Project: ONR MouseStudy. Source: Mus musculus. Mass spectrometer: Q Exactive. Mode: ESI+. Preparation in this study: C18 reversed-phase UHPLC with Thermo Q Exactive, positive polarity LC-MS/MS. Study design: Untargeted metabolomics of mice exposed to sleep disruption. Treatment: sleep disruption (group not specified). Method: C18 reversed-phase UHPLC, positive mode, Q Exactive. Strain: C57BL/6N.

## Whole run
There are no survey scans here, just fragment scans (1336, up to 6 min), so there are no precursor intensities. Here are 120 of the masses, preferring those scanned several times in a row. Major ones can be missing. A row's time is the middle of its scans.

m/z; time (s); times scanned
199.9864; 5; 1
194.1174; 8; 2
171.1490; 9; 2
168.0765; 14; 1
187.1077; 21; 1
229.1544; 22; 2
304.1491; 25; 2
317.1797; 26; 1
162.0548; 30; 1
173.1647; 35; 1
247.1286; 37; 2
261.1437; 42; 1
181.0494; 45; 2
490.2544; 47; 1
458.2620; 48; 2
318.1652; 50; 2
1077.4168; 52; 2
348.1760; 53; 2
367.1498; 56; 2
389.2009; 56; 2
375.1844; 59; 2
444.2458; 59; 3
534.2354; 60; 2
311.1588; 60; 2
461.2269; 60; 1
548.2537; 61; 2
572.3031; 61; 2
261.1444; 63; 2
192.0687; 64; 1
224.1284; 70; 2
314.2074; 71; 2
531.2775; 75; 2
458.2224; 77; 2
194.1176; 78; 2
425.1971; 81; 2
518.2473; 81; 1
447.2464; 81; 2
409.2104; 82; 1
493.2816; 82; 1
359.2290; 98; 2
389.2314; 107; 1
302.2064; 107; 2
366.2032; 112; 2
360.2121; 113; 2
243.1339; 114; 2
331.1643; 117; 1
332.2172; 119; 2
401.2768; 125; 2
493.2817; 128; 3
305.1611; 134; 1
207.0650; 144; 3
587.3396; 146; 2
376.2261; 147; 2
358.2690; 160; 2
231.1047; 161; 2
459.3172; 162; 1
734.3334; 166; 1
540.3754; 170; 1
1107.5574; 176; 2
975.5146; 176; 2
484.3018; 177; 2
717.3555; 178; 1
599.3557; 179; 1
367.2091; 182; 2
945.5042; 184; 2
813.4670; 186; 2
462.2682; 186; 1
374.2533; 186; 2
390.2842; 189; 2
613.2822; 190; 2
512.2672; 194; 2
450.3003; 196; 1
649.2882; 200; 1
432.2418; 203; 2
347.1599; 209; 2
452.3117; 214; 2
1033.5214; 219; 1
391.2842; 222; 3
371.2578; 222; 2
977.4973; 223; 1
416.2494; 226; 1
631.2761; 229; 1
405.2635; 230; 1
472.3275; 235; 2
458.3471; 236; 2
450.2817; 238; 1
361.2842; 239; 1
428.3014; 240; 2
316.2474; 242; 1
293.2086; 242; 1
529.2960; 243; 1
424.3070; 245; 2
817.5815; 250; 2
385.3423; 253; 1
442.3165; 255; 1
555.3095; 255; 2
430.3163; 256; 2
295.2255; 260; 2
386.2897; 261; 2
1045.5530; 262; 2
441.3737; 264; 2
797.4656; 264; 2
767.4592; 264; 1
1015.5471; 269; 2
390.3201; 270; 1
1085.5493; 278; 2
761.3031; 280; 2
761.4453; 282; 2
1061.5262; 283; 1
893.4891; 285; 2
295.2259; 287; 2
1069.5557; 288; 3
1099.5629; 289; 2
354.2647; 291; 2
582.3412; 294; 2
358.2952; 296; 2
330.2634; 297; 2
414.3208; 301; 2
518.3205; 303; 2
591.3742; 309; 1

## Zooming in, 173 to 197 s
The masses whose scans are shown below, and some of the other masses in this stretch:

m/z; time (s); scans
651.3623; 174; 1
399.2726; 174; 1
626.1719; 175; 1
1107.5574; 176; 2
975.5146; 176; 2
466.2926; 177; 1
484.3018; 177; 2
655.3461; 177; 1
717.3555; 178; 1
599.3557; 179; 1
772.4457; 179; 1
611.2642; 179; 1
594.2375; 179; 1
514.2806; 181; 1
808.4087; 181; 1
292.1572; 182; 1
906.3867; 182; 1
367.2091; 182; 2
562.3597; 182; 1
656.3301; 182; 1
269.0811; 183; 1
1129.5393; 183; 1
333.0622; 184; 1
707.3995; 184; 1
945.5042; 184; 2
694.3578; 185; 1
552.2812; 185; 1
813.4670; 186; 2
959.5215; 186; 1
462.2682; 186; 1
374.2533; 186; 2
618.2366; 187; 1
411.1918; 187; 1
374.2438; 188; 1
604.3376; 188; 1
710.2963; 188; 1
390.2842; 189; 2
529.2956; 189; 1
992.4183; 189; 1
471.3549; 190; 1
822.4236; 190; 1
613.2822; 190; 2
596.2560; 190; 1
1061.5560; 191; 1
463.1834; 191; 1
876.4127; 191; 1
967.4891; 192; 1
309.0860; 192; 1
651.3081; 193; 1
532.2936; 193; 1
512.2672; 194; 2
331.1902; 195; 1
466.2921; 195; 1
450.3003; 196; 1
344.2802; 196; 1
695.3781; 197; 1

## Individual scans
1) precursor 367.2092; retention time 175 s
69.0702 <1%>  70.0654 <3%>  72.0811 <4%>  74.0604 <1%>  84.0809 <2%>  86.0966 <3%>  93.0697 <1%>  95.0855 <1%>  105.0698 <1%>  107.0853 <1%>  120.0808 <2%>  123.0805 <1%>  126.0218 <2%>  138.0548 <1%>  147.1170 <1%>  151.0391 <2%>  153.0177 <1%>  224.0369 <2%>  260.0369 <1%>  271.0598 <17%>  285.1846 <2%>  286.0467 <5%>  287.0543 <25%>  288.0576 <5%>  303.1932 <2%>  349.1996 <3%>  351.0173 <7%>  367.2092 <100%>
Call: Neutral losses: H2O to 349.1996. Small ions: 120.0808 C8H10N+, 95.0855 C7H11+, 86.0966 C5H12N+, 84.0809 C5H10N+, 72.0811 C4H10N+, 70.0654 C4H8N+.

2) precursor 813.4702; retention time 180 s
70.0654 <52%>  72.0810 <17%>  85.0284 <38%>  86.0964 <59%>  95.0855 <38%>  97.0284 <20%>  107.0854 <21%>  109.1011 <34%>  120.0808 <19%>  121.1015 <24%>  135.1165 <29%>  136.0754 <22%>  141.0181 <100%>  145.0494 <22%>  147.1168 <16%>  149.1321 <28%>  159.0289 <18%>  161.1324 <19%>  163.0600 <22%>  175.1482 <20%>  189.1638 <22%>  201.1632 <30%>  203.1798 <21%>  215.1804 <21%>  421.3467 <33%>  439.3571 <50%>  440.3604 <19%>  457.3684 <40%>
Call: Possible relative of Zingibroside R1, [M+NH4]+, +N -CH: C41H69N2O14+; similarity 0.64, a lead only. Small ions: 161.1324 C12H17+, 149.1321 C11H17+, 147.1168 C11H15+, 135.1165 C10H15+, 121.1015 C9H13+, 120.0808 C8H10N+, 109.1011 C8H13+, 107.0854 C8H11+, 97.0284 C5H5O2+, 95.0855 C7H11+, 86.0964 C5H12N+, 85.0284 C4H5O2+, 72.0810 C4H10N+, 70.0654 C4H8N+.

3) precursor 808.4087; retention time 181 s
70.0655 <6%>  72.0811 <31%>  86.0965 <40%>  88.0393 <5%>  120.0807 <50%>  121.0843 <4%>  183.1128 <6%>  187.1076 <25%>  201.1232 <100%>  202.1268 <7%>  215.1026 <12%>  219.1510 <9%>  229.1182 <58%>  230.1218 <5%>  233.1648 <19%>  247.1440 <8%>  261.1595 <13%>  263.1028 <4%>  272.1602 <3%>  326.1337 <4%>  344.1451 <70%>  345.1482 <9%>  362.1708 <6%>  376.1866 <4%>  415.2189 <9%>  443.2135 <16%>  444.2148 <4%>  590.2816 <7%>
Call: Ion C37H58N7O13+, likely [M+H]+ of C37H57N7O13; structure open. Likely class: Polypeptides.
Peak assignments:
  m/z 326.1337 C14H20N3O6+
  m/z 261.1595 C15H21N2O2+
  m/z 247.1440 C14H19N2O2+
  m/z 233.1648 C14H21N2O+
  m/z 229.1182 C10H17N2O4+
  m/z 215.1026 C9H15N2O4+
  m/z 201.1232 C9H17N2O3+
  m/z 187.1076 C8H15N2O3+
  m/z 183.1128 C9H15N2O2+
  m/z 120.0807 C8H10N+
  m/z 88.0393 C3H6NO2+
  m/z 86.0965 C5H12N+
  m/z 72.0811 C4H10N+
  m/z 70.0655 C4H8N+

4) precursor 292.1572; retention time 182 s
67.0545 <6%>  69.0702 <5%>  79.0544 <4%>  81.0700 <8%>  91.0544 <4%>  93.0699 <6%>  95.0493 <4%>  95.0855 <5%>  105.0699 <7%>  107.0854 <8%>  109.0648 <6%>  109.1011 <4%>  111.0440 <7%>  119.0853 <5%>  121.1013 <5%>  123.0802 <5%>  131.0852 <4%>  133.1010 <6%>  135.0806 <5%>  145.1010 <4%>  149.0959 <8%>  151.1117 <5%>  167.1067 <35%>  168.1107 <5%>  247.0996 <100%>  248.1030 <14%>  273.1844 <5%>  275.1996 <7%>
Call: Tentative formulas, best first: C13H26NO4S+ 0.56. The first would be C13H25NO4S as [M+H]+. Assuming C13H26NO4S+: fragments: 247.0996 C11H19O4S+, 167.1067 C10H15O2+, 151.1117 C10H15O+, 149.0959 C10H13O+, 145.1010 C11H13+, 135.0806 C9H11O+, 133.1010 C10H13+, 131.0852 C10H11+, 123.0802 C8H11O+, 121.1013 C9H13+, 119.0853 C9H11+, 111.0440 C6H7O2+, 109.0648 C7H9O+, 107.0854 C8H11+, 105.0699 C8H9+, 95.0855 C7H11+, 95.0493 C6H7O+, 93.0699 C7H9+, 81.0700 C6H9+, 69.0702 C5H9+, 67.0545 C5H7+. Neutral losses: C2H7N to 247.0996.

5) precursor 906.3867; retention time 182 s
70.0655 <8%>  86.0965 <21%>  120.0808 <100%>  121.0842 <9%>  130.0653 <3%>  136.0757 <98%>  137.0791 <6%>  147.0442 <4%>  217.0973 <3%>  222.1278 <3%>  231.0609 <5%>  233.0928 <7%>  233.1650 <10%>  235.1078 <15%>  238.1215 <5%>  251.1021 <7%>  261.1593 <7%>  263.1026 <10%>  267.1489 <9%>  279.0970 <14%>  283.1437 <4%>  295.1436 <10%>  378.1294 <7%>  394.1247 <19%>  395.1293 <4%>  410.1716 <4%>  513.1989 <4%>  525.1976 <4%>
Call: Small ions: 136.0757 C8H10NO+, 120.0808 C8H10N+, 86.0965 C5H12N+, 70.0655 C4H8N+.

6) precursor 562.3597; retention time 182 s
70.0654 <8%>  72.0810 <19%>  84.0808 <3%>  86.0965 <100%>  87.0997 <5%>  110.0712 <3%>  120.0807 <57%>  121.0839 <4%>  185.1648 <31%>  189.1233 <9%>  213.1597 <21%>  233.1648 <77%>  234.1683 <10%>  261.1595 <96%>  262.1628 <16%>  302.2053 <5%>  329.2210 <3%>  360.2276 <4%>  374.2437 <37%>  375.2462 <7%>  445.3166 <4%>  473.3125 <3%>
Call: Ion C29H48N5O6+, likely [M+H]+ of C29H47N5O6; structure open.
Peak assignments:
  m/z 374.2437 C21H32N3O3+ (loss of C8H16N2O3)
  m/z 261.1595 C15H21N2O2+
  m/z 233.1648 C14H21N2O+
  m/z 213.1597 C11H21N2O2+
  m/z 189.1233 C8H17N2O3+
  m/z 185.1648 C10H21N2O+
  m/z 120.0807 C8H10N+
  m/z 86.0965 C5H12N+
  m/z 72.0810 C4H10N+
  m/z 70.0654 C4H8N+

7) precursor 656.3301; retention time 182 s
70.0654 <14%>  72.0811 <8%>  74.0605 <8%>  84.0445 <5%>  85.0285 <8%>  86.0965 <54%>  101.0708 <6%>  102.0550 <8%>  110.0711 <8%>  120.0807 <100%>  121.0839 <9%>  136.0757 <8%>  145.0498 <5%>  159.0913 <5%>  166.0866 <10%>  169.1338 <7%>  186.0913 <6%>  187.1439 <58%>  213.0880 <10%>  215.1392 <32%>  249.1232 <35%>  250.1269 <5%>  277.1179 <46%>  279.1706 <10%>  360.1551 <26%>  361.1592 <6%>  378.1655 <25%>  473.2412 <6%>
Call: Ion C33H46N5O9+, likely [M+H]+ of C33H45N5O9; structure open. Likely class: Carboxylic acids and derivatives.
Peak assignments:
  m/z 378.1655 C18H24N3O6+
  m/z 360.1551 C18H22N3O5+
  m/z 279.1706 C15H23N2O3+
  m/z 277.1179 C14H17N2O4+
  m/z 249.1232 C13H17N2O3+
  m/z 215.1392 C10H19N2O3+
  m/z 213.0880 C9H13N2O4+
  m/z 187.1439 C9H19N2O2+
  m/z 186.0913 C12H12NO+
  m/z 169.1338 C9H17N2O+
  m/z 166.0866 C9H12NO2+
  m/z 159.0913 C10H11N2+
  m/z 145.0498 C6H9O4+
  m/z 136.0757 C8H10NO+
  m/z 120.0807 C8H10N+
  m/z 110.0711 C5H8N3+
  m/z 102.0550 C4H8NO2+
  m/z 101.0708 C4H9N2O+
  m/z 86.0965 C5H12N+
  m/z 85.0285 C4H5O2+
  m/z 84.0445 C4H6NO+
  m/z 74.0605 C3H8NO+
  m/z 72.0811 C4H10N+
  m/z 70.0654 C4H8N+
Possible structures for C33H45N5O9 [M+H]+ (probability):
  CCC(C)C(NC(=O)C(NC(=O)C(CCC(=O)O)NC(=O)C(N)Cc1ccccc1)C(C)O)C(=O)NC(Cc1ccccc1)C(=O)O (in silico): 0.07
  CC(C)CC(NC(=O)C(NC(=O)C(CCC(=O)O)NC(=O)C(N)Cc1ccccc1)C(C)O)C(=O)NC(Cc1ccccc1)C(=O)O (in silico): 0.06
  something else: 0.87

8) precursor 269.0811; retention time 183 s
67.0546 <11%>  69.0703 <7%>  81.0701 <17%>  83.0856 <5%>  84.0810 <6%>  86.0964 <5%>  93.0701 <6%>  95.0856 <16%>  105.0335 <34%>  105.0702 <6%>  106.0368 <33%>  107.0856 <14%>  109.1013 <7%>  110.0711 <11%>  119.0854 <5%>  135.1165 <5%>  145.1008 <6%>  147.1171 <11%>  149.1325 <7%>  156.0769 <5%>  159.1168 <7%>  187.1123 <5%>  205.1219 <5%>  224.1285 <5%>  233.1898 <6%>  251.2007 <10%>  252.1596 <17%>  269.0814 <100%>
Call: Small ions: 110.0711 C5H8N3+, 105.0702 C8H9+, 86.0964 C5H12N+, 84.0810 C5H10N+, 83.0856 C6H11+, 81.0701 C6H9+, 69.0703 C5H9+, 67.0546 C5H7+.

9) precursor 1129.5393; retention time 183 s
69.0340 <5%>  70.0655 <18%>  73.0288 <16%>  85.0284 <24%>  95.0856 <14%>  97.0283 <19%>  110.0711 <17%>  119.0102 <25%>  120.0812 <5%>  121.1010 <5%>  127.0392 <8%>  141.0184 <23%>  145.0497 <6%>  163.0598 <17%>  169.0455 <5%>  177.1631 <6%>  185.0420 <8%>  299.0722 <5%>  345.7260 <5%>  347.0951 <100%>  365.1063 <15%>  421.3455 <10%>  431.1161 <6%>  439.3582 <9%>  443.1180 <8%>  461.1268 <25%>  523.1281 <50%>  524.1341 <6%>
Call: Small ions: 127.0392 C6H7O3+, 120.0812 C8H10N+, 110.0711 C5H8N3+, 95.0856 C7H11+, 85.0284 C4H5O2+, 73.0288 C3H5O2+, 70.0655 C4H8N+.

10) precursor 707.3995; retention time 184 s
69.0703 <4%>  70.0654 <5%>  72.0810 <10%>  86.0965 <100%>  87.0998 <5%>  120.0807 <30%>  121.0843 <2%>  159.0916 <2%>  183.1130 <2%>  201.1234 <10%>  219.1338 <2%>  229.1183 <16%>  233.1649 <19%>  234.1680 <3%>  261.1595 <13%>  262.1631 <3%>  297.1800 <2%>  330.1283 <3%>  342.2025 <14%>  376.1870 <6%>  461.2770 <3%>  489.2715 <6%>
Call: Ion C34H55N6O10+, likely [M+H]+ of C34H54N6O10; structure open. Likely class: Carboxylic acids and derivatives.
Peak assignments:
  m/z 376.1870 C19H26N3O5+
  m/z 342.2025 C16H28N3O5+
  m/z 261.1595 C15H21N2O2+
  m/z 233.1649 C14H21N2O+
  m/z 229.1183 C10H17N2O4+
  m/z 201.1234 C9H17N2O3+
  m/z 120.0807 C8H10N+
  m/z 86.0965 C5H12N+
  m/z 72.0810 C4H10N+
  m/z 70.0654 C4H8N+

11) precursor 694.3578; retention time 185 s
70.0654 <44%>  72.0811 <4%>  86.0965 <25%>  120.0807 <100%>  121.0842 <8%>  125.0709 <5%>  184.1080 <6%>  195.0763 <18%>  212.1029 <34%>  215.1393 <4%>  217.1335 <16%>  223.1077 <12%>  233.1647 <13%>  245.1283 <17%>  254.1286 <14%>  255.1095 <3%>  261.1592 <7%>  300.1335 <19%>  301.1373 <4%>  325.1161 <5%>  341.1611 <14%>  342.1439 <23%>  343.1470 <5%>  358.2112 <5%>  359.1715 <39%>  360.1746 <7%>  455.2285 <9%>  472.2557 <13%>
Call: Ion C35H48N7O8+, likely [M+H]+ of C35H47N7O8; structure open.
Peak assignments:
  m/z 472.2557 C24H34N5O5+
  m/z 455.2285 C24H31N4O5+
  m/z 358.2112 C20H28N3O3+
  m/z 342.1439 C18H20N3O4+
  m/z 300.1335 C16H18N3O3+
  m/z 261.1592 C15H21N2O2+
  m/z 254.1286 C15H16N3O+
  m/z 245.1283 C14H17N2O2+
  m/z 233.1647 C14H21N2O+
  m/z 223.1077 C11H15N2O3+
  m/z 217.1335 C13H17N2O+
  m/z 215.1393 C10H19N2O3+
  m/z 212.1029 C9H14N3O3+
  m/z 195.0763 C9H11N2O3+
  m/z 184.1080 C8H14N3O2+
  m/z 125.0709 C6H9N2O+
  m/z 120.0807 C8H10N+
  m/z 86.0965 C5H12N+
  m/z 72.0811 C4H10N+
  m/z 70.0654 C4H8N+
Possible structures for C35H47N7O8 [M+H]+ (probability):
  CCC(C)C(NC(=O)C(Cc1ccccc1)NC(=O)C1CCCN1C(=O)C(N)CC(N)=O)C(=O)NC(Cc1ccccc1)C(=O)NCC(=O)O (in silico): 0.05
  CC(C)CC(NC(=O)C(Cc1ccccc1)NC(=O)C1CCCN1C(=O)C(N)CC(N)=O)C(=O)NC(Cc1ccccc1)C(=O)NCC(=O)O (in silico): 0.05
  something else: 0.90

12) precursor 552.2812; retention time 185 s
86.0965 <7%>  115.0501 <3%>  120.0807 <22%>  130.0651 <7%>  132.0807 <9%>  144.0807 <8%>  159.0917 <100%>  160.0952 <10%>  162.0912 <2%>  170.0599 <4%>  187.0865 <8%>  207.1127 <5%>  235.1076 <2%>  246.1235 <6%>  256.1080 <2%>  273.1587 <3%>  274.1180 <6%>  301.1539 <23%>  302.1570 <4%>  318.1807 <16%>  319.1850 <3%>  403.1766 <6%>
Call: Ion C29H38N5O6+, likely [M+H]+ of C29H37N5O6; structure open.
Peak assignments:
  m/z 403.1766 C23H23N4O3+ (loss of C6H15NO3)
  m/z 318.1807 C17H24N3O3+
  m/z 301.1539 C17H21N2O3+
  m/z 274.1180 C14H16N3O3+
  m/z 246.1235 C13H16N3O2+
  m/z 207.1127 C11H15N2O2+
  m/z 187.0865 C11H11N2O+
  m/z 159.0917 C10H11N2+
  m/z 144.0807 C10H10N+
  m/z 132.0807 C9H10N+
  m/z 130.0651 C9H8N+
  m/z 120.0807 C8H10N+
  m/z 86.0965 C5H12N+

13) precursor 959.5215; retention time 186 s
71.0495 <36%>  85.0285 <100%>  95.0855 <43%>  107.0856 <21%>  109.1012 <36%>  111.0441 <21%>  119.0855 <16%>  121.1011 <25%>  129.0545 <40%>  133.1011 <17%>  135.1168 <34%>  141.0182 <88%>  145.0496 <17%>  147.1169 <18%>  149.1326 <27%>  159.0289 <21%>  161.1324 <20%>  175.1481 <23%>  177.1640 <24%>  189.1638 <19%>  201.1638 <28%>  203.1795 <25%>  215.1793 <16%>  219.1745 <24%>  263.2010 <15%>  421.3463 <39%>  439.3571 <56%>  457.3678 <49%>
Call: Small ions: 161.1324 C12H17+, 149.1326 C11H17+, 147.1169 C11H15+, 135.1168 C10H15+, 133.1011 C10H13+, 121.1011 C9H13+, 119.0855 C9H11+, 111.0441 C6H7O2+, 109.1012 C8H13+, 107.0856 C8H11+, 95.0855 C7H11+, 85.0285 C4H5O2+, 71.0495 C4H7O+.

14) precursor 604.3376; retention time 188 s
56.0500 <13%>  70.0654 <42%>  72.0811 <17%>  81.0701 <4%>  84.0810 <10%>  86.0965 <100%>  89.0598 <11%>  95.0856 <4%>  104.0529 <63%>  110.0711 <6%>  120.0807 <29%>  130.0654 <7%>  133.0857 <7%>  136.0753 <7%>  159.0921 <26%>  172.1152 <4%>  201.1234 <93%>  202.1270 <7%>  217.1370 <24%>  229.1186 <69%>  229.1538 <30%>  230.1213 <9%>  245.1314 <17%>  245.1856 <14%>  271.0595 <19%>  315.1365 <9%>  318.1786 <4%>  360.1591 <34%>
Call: Ion C27H50N5O8S+, likely [M+H]+ of C27H49N5O8S; structure open. Likely class: Carboxylic acids and derivatives.
Peak assignments:
  m/z 360.1591 C15H26N3O5S+
  m/z 245.1856 C12H25N2O3+
  m/z 229.1538 C11H21N2O3+
  m/z 229.1186 C10H17N2O4+
  m/z 217.1370 C10H21N2OS+
  m/z 201.1234 C9H17N2O3+
  m/z 172.1152 C9H18NS+
  m/z 159.0921 C10H11N2+
  m/z 136.0753 C8H10NO+
  m/z 130.0654 C9H8N+
  m/z 120.0807 C8H10N+
  m/z 110.0711 C5H8N3+
  m/z 104.0529 C4H10NS+
  m/z 86.0965 C5H12N+
  m/z 84.0810 C5H10N+
  m/z 81.0701 C6H9+
  m/z 72.0811 C4H10N+
  m/z 70.0654 C4H8N+
  m/z 56.0500 C3H6N+

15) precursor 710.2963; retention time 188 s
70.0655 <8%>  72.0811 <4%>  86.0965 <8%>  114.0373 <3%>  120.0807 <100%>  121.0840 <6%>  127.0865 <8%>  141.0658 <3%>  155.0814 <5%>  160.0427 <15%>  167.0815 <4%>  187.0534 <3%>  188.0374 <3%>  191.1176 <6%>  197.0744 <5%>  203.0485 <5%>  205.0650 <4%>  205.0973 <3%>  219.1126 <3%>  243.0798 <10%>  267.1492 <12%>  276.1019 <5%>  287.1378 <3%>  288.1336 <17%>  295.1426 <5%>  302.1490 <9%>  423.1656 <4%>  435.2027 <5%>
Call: Small ions: 127.0865 C6H11N2O+, 120.0807 C8H10N+, 86.0965 C5H12N+, 70.0655 C4H8N+.

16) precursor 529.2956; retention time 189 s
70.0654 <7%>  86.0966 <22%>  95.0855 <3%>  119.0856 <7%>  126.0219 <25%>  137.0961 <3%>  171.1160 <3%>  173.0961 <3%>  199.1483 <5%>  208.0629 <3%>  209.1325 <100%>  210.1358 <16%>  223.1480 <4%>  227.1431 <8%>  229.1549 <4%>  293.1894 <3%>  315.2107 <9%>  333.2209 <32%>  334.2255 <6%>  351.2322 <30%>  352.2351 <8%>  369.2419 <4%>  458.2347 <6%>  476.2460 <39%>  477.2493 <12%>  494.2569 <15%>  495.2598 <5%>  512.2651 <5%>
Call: Ion C26H45N2O7S+, likely [M+NH4]+ of C26H41NO7S; structure open. Likely class: Steroids and steroid derivatives.
Peak assignments:
  m/z 512.2651 C26H42NO7S+ (loss of NH3)
  m/z 494.2569 C26H40NO6S+ (loss of H2O + NH3)
  m/z 476.2460 C26H38NO5S+ (loss of 2 H2O + NH3)
  m/z 458.2347 C26H36NO4S+
  m/z 229.1549 C11H21N2O3+
  m/z 227.1431 C16H19O+
  m/z 199.1483 C15H19+
  m/z 126.0219 C2H8NO3S+
  m/z 119.0856 C9H11+
  m/z 86.0966 C5H12N+
  m/z 70.0654 C4H8N+

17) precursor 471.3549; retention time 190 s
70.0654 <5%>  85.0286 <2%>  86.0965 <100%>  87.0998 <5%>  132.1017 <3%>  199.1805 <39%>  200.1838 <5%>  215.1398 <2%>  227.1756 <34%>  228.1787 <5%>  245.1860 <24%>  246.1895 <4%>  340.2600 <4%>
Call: Ion C24H47N4O5+, likely [M+H]+ of C24H46N4O5; structure open.
Peak assignments:
  m/z 245.1860 C12H25N2O3+
  m/z 227.1756 C12H23N2O2+
  m/z 199.1805 C11H23N2O+
  m/z 86.0965 C5H12N+
  m/z 70.0654 C4H8N+

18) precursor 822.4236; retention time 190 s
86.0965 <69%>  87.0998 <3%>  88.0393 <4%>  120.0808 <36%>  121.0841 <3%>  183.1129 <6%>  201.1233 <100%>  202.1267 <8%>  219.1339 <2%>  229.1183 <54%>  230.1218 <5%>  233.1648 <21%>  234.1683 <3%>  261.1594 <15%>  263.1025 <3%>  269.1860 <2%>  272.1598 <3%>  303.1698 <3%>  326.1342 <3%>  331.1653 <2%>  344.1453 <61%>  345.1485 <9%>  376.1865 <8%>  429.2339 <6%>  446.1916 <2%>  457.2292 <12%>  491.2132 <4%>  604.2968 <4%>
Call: Ion C38H60N7O13+, likely [M+H]+ of C38H59N7O13; structure open. Likely class: Polypeptides.
Peak assignments:
  m/z 261.1594 C15H21N2O2+
  m/z 233.1648 C14H21N2O+
  m/z 201.1233 C9H17N2O3+
  m/z 183.1129 C9H15N2O2+
  m/z 120.0808 C8H10N+
  m/z 88.0393 C3H6NO2+
  m/z 86.0965 C5H12N+

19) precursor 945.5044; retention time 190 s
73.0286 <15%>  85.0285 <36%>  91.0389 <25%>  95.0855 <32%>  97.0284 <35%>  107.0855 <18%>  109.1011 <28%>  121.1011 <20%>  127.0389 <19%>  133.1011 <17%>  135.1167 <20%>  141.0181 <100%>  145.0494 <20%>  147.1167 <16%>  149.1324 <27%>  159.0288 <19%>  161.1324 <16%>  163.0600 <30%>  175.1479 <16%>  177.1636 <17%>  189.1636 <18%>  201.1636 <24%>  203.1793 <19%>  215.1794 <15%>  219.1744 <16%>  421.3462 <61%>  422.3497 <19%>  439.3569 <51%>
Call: Ion C47H77O19+, likely [M+H]+ of C47H76O19; structure open.
Peak assignments:
  m/z 439.3569 C30H47O2+
  m/z 421.3462 C30H45O+
  m/z 219.1744 C15H23O+
  m/z 215.1794 C16H23+
  m/z 203.1793 C15H23+
  m/z 201.1636 C15H21+
  m/z 189.1636 C14H21+
  m/z 177.1636 C13H21+
  m/z 175.1479 C13H19+
  m/z 163.0600 C6H11O5+
  m/z 161.1324 C12H17+
  m/z 159.0288 C6H7O5+
  m/z 149.1324 C11H17+
  m/z 147.1167 C11H15+
  m/z 145.0494 C6H9O4+
  m/z 141.0181 C6H5O4+
  m/z 135.1167 C10H15+
  m/z 133.1011 C10H13+
  m/z 127.0389 C6H7O3+
  m/z 121.1011 C9H13+
  m/z 109.1011 C8H13+
  m/z 107.0855 C8H11+
  m/z 97.0284 C5H5O2+
  m/z 95.0855 C7H11+
  m/z 91.0389 C3H7O3+
  m/z 85.0285 C4H5O2+
  m/z 73.0286 C3H5O2+
Possible structures for C47H76O19 [M+H]+ (probability):
  Kudzusaponin SA2, CC1(C)CC2C3=CCC4C5(C)CCC(OC6OC(C(=O)O)C(O)C(O)C6OC6OC(CO)C(O)C(O)C6O)C(C)(CO)C5CCC4(C)C3(C)CCC2(C)C(OC2OCC(O)C(O)C2O)C1O: 0.15
  something else: 0.85

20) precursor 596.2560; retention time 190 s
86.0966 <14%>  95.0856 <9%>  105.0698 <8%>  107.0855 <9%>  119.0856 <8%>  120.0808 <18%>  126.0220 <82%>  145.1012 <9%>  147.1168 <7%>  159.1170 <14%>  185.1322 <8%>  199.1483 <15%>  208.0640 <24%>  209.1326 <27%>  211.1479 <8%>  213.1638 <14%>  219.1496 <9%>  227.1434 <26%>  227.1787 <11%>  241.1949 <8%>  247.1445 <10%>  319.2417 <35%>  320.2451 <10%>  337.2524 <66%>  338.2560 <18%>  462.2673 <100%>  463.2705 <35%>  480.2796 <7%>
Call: [M+H]+ of C26H45NO10S2; a weak lead is 3-Sulfocholyltaurine, CC(CCC(=O)NCCS(=O)(=O)O)C1CCC2C3C(O)CC4CC(OS(=O)(=O)O)CCC4(C)C3CC(O)C12C or something close to it. Likely class: Steroids and steroid derivatives.
Peak assignments:
  m/z 462.2673 C22H40NO9+ (loss of C4H6OS2)
  m/z 337.2524 C24H33O+
  m/z 319.2417 C24H31+
  m/z 241.1949 C18H25+
  m/z 227.1787 C17H23+
  m/z 227.1434 C16H19O+
  m/z 213.1638 C16H21+
  m/z 211.1479 C16H19+
  m/z 209.1326 C16H17+
  m/z 208.0640 C7H14NO4S+
  m/z 199.1483 C15H19+
  m/z 185.1322 C14H17+
  m/z 159.1170 C12H15+
  m/z 147.1168 C11H15+
  m/z 145.1012 C11H13+
  m/z 126.0220 C2H8NO3S+
  m/z 120.0808 C8H10N+
  m/z 119.0856 C9H11+
  m/z 107.0855 C8H11+
  m/z 105.0698 C8H9+
  m/z 95.0856 C7H11+
  m/z 86.0966 C5H12N+
Possible structures for C26H45NO10S2 [M+H]+ (probability):
  3-Sulfocholyltaurine, CC(CCC(=O)NCCS(=O)(=O)O)C1CCC2C3C(O)CC4CC(OS(=O)(=O)O)CCC4(C)C3CC(O)C12C: 0.40
  CC(CCC(=O)NCCS(=O)(=O)O)C1CCC2C3C(OS(=O)(=O)O)CC4CC(O)CCC4(C)C3CC(O)C12C: 0.13
  CC(CCC(=O)NCCS(=O)(=O)O)C1CCC2C3C(OS(=O)(=O)O)C(O)C4CC(O)CCC4(C)C3CCC12C: 0.06
  something else: 0.41

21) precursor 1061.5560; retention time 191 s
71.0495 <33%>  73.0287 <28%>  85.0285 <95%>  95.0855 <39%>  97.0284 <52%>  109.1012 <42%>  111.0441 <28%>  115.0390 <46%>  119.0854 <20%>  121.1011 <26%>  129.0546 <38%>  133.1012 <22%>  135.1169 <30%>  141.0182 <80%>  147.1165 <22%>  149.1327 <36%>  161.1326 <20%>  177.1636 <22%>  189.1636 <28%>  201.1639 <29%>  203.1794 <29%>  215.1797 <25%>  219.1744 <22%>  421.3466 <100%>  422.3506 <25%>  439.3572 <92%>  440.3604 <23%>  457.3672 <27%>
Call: Ion formula probably C52H85O22+.
Peak assignments:
  m/z 457.3672 C30H49O3+
  m/z 439.3572 C30H47O2+
  m/z 421.3466 C30H45O+
  m/z 219.1744 C15H23O+
  m/z 215.1797 C16H23+
  m/z 203.1794 C15H23+
  m/z 201.1639 C15H21+
  m/z 189.1636 C14H21+
  m/z 177.1636 C13H21+
  m/z 161.1326 C12H17+
  m/z 149.1327 C11H17+
  m/z 147.1165 C11H15+
  m/z 141.0182 C6H5O4+
  m/z 135.1169 C10H15+
  m/z 133.1012 C10H13+
  m/z 129.0546 C6H9O3+
  m/z 121.1011 C9H13+
  m/z 119.0854 C9H11+
  m/z 115.0390 C5H7O3+
  m/z 111.0441 C6H7O2+
  m/z 109.1012 C8H13+
  m/z 97.0284 C5H5O2+
  m/z 95.0855 C7H11+
  m/z 85.0285 C4H5O2+
  m/z 73.0287 C3H5O2+
  m/z 71.0495 C4H7O+

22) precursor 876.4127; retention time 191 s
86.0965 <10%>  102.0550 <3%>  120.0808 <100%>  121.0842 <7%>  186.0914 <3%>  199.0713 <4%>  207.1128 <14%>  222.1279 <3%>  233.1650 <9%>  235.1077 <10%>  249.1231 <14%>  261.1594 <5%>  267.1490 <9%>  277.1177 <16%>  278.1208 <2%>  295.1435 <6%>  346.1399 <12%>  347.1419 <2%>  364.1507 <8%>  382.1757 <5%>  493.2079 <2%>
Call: Composition C44H58N7O12+; not identified further.
Peak assignments:
  m/z 295.1435 C18H19N2O2+
  m/z 277.1177 C14H17N2O4+
  m/z 267.1490 C17H19N2O+
  m/z 261.1594 C15H21N2O2+
  m/z 249.1231 C13H17N2O3+
  m/z 235.1077 C12H15N2O3+
  m/z 233.1650 C14H21N2O+
  m/z 207.1128 C11H15N2O2+
  m/z 120.0808 C8H10N+
  m/z 86.0965 C5H12N+

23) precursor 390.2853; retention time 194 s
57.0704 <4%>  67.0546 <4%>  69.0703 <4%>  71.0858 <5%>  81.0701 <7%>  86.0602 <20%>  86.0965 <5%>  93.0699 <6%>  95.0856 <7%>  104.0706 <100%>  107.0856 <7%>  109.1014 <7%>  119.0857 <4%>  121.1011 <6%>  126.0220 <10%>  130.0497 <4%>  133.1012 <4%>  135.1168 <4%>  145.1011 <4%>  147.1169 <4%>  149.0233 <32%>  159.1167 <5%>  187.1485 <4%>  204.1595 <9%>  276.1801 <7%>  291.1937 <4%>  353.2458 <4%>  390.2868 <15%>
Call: Small ions: 121.1011 C9H13+, 109.1014 C8H13+, 107.0856 C8H11+, 104.0706 C4H10NO2+, 95.0856 C7H11+, 93.0699 C7H9+, 86.0602 C4H8NO+, 81.0701 C6H9+.

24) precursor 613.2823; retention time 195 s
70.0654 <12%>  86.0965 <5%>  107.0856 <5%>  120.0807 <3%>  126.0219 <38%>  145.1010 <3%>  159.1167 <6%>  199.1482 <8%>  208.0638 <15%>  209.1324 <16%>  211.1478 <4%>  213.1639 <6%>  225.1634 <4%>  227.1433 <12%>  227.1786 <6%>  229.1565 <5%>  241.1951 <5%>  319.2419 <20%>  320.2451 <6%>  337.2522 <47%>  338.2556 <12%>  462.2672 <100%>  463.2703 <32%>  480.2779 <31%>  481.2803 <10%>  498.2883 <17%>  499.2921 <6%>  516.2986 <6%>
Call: Appears at about the same time as scan 20, and the two masses fit one molecule, C26H45NO10S2, as [M+H]+ there and [M+NH4]+ here. [M+NH4]+ of C26H45NO10S2; a weak lead is 3-Sulfocholyltaurine, CC(CCC(=O)NCCS(=O)(=O)O)C1CCC2C3C(O)CC4CC(OS(=O)(=O)O)CCC4(C)C3CC(O)C12C or something close to it. Likely class: Steroids and steroid derivatives.
Peak assignments:
  m/z 516.2986 C26H46NO7S+ (loss of H3NO3S)
  m/z 480.2779 C22H42NO10+ (loss of C4H7NS2)
  m/z 462.2672 C22H40NO9+ (loss of C4H9NOS2)
  m/z 241.1951 C18H25+
  m/z 227.1786 C17H23+
  m/z 227.1433 C16H19O+
  m/z 225.1634 C17H21+
  m/z 213.1639 C16H21+
  m/z 211.1478 C16H19+
  m/z 208.0638 C7H14NO4S+
  m/z 199.1482 C15H19+
  m/z 159.1167 C12H15+
  m/z 126.0219 C2H8NO3S+
  m/z 107.0856 C8H11+
  m/z 86.0965 C5H12N+
  m/z 70.0654 C4H8N+
Possible structures for C26H45NO10S2 [M+NH4]+ (probability):
  3-Sulfocholyltaurine, CC(CCC(=O)NCCS(=O)(=O)O)C1CCC2C3C(O)CC4CC(OS(=O)(=O)O)CCC4(C)C3CC(O)C12C: 0.28
  CC(CCC(=O)NCCS(=O)(=O)O)C1CCC2C3C(OS(=O)(=O)O)CC4CC(O)CCC4(C)C3CC(O)C12C: 0.14
  CC(CCC(=O)NCCS(=O)(=O)O)C1CCC2C3C(O)CC4CC(O)CCC4(C)C3CC(OS(=O)(=O)O)C12C (in silico): 0.03
  something else: 0.55

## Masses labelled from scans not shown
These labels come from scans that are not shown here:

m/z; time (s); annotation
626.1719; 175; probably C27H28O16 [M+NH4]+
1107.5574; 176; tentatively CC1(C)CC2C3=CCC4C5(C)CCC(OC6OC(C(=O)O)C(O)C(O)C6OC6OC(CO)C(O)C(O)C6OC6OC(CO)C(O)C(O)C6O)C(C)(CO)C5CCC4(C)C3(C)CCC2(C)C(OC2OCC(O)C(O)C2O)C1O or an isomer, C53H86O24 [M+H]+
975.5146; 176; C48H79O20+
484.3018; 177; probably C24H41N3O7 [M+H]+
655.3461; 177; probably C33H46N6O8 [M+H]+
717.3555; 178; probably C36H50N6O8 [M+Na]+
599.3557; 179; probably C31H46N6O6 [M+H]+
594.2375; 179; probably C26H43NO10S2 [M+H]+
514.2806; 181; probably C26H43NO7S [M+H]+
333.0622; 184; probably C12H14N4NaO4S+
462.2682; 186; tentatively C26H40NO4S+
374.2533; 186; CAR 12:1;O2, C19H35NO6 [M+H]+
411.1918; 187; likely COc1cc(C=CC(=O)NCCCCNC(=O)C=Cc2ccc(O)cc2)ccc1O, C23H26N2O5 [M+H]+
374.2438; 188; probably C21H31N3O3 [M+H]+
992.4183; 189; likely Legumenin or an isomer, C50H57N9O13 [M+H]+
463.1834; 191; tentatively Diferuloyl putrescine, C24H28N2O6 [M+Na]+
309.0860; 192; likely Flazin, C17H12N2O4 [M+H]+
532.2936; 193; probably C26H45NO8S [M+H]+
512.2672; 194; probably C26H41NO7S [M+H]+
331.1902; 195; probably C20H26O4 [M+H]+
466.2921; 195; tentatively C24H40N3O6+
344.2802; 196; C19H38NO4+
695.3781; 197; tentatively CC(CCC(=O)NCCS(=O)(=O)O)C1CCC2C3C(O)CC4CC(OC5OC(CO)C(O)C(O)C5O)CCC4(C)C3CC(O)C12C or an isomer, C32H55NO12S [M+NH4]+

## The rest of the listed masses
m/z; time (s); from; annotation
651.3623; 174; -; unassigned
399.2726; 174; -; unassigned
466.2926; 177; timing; probably [M+H-H2O]+ of the molecule that gives 484.3018 (C24H41N3O7)
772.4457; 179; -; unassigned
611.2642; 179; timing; probably [M+NH4]+ of the molecule that gives 594.2375 (C26H43NO10S2)
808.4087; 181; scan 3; probably C37H57N7O13 [M+H]+
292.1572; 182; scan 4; unassigned
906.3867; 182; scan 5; unassigned
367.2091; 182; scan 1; unassigned
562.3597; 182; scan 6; probably C29H47N5O6 [M+H]+
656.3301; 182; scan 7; probably C33H45N5O9 [M+H]+
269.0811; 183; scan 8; unassigned
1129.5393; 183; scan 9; unassigned
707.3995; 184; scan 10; probably C34H54N6O10 [M+H]+
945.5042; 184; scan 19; probably C47H76O19 [M+H]+
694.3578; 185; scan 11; probably C35H47N7O8 [M+H]+
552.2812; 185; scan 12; probably C29H37N5O6 [M+H]+
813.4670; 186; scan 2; unassigned
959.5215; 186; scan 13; unassigned
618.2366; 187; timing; probably [M+Na]+ of the molecule that gives 596.2560 (tentatively 3-Sulfocholyltaurine or an isomer)
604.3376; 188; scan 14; probably C27H49N5O8S [M+H]+
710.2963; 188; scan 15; unassigned
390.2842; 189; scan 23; unassigned
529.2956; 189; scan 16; probably C26H41NO7S [M+NH4]+
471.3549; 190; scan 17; probably C24H46N4O5 [M+H]+
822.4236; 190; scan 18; probably C38H59N7O13 [M+H]+
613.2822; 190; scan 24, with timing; probably [M+NH4]+ of the molecule that gives 596.2560 (tentatively 3-Sulfocholyltaurine or an isomer)
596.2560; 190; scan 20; tentatively 3-Sulfocholyltaurine or an isomer, C26H45NO10S2 [M+H]+
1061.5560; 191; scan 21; tentatively C52H85O22+
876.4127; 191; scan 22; C44H58N7O12+
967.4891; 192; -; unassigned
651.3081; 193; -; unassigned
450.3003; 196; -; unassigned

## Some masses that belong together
- At 177 s, 2 masses probably come from one molecule, C24H41N3O7: 484.3018 [M+H]+ and 466.2926 [M+H-H2O]+.
- At 179 s, 2 masses probably come from one molecule, C26H43NO10S2: 594.2375 [M+H]+ and 611.2642 [M+NH4]+.
- At 190 s, 3 masses probably come from one molecule, tentatively 3-Sulfocholyltaurine or an isomer (C26H45NO10S2): 596.2560 [M+H]+, 618.2366 [M+Na]+ and 613.2822 [M+NH4]+.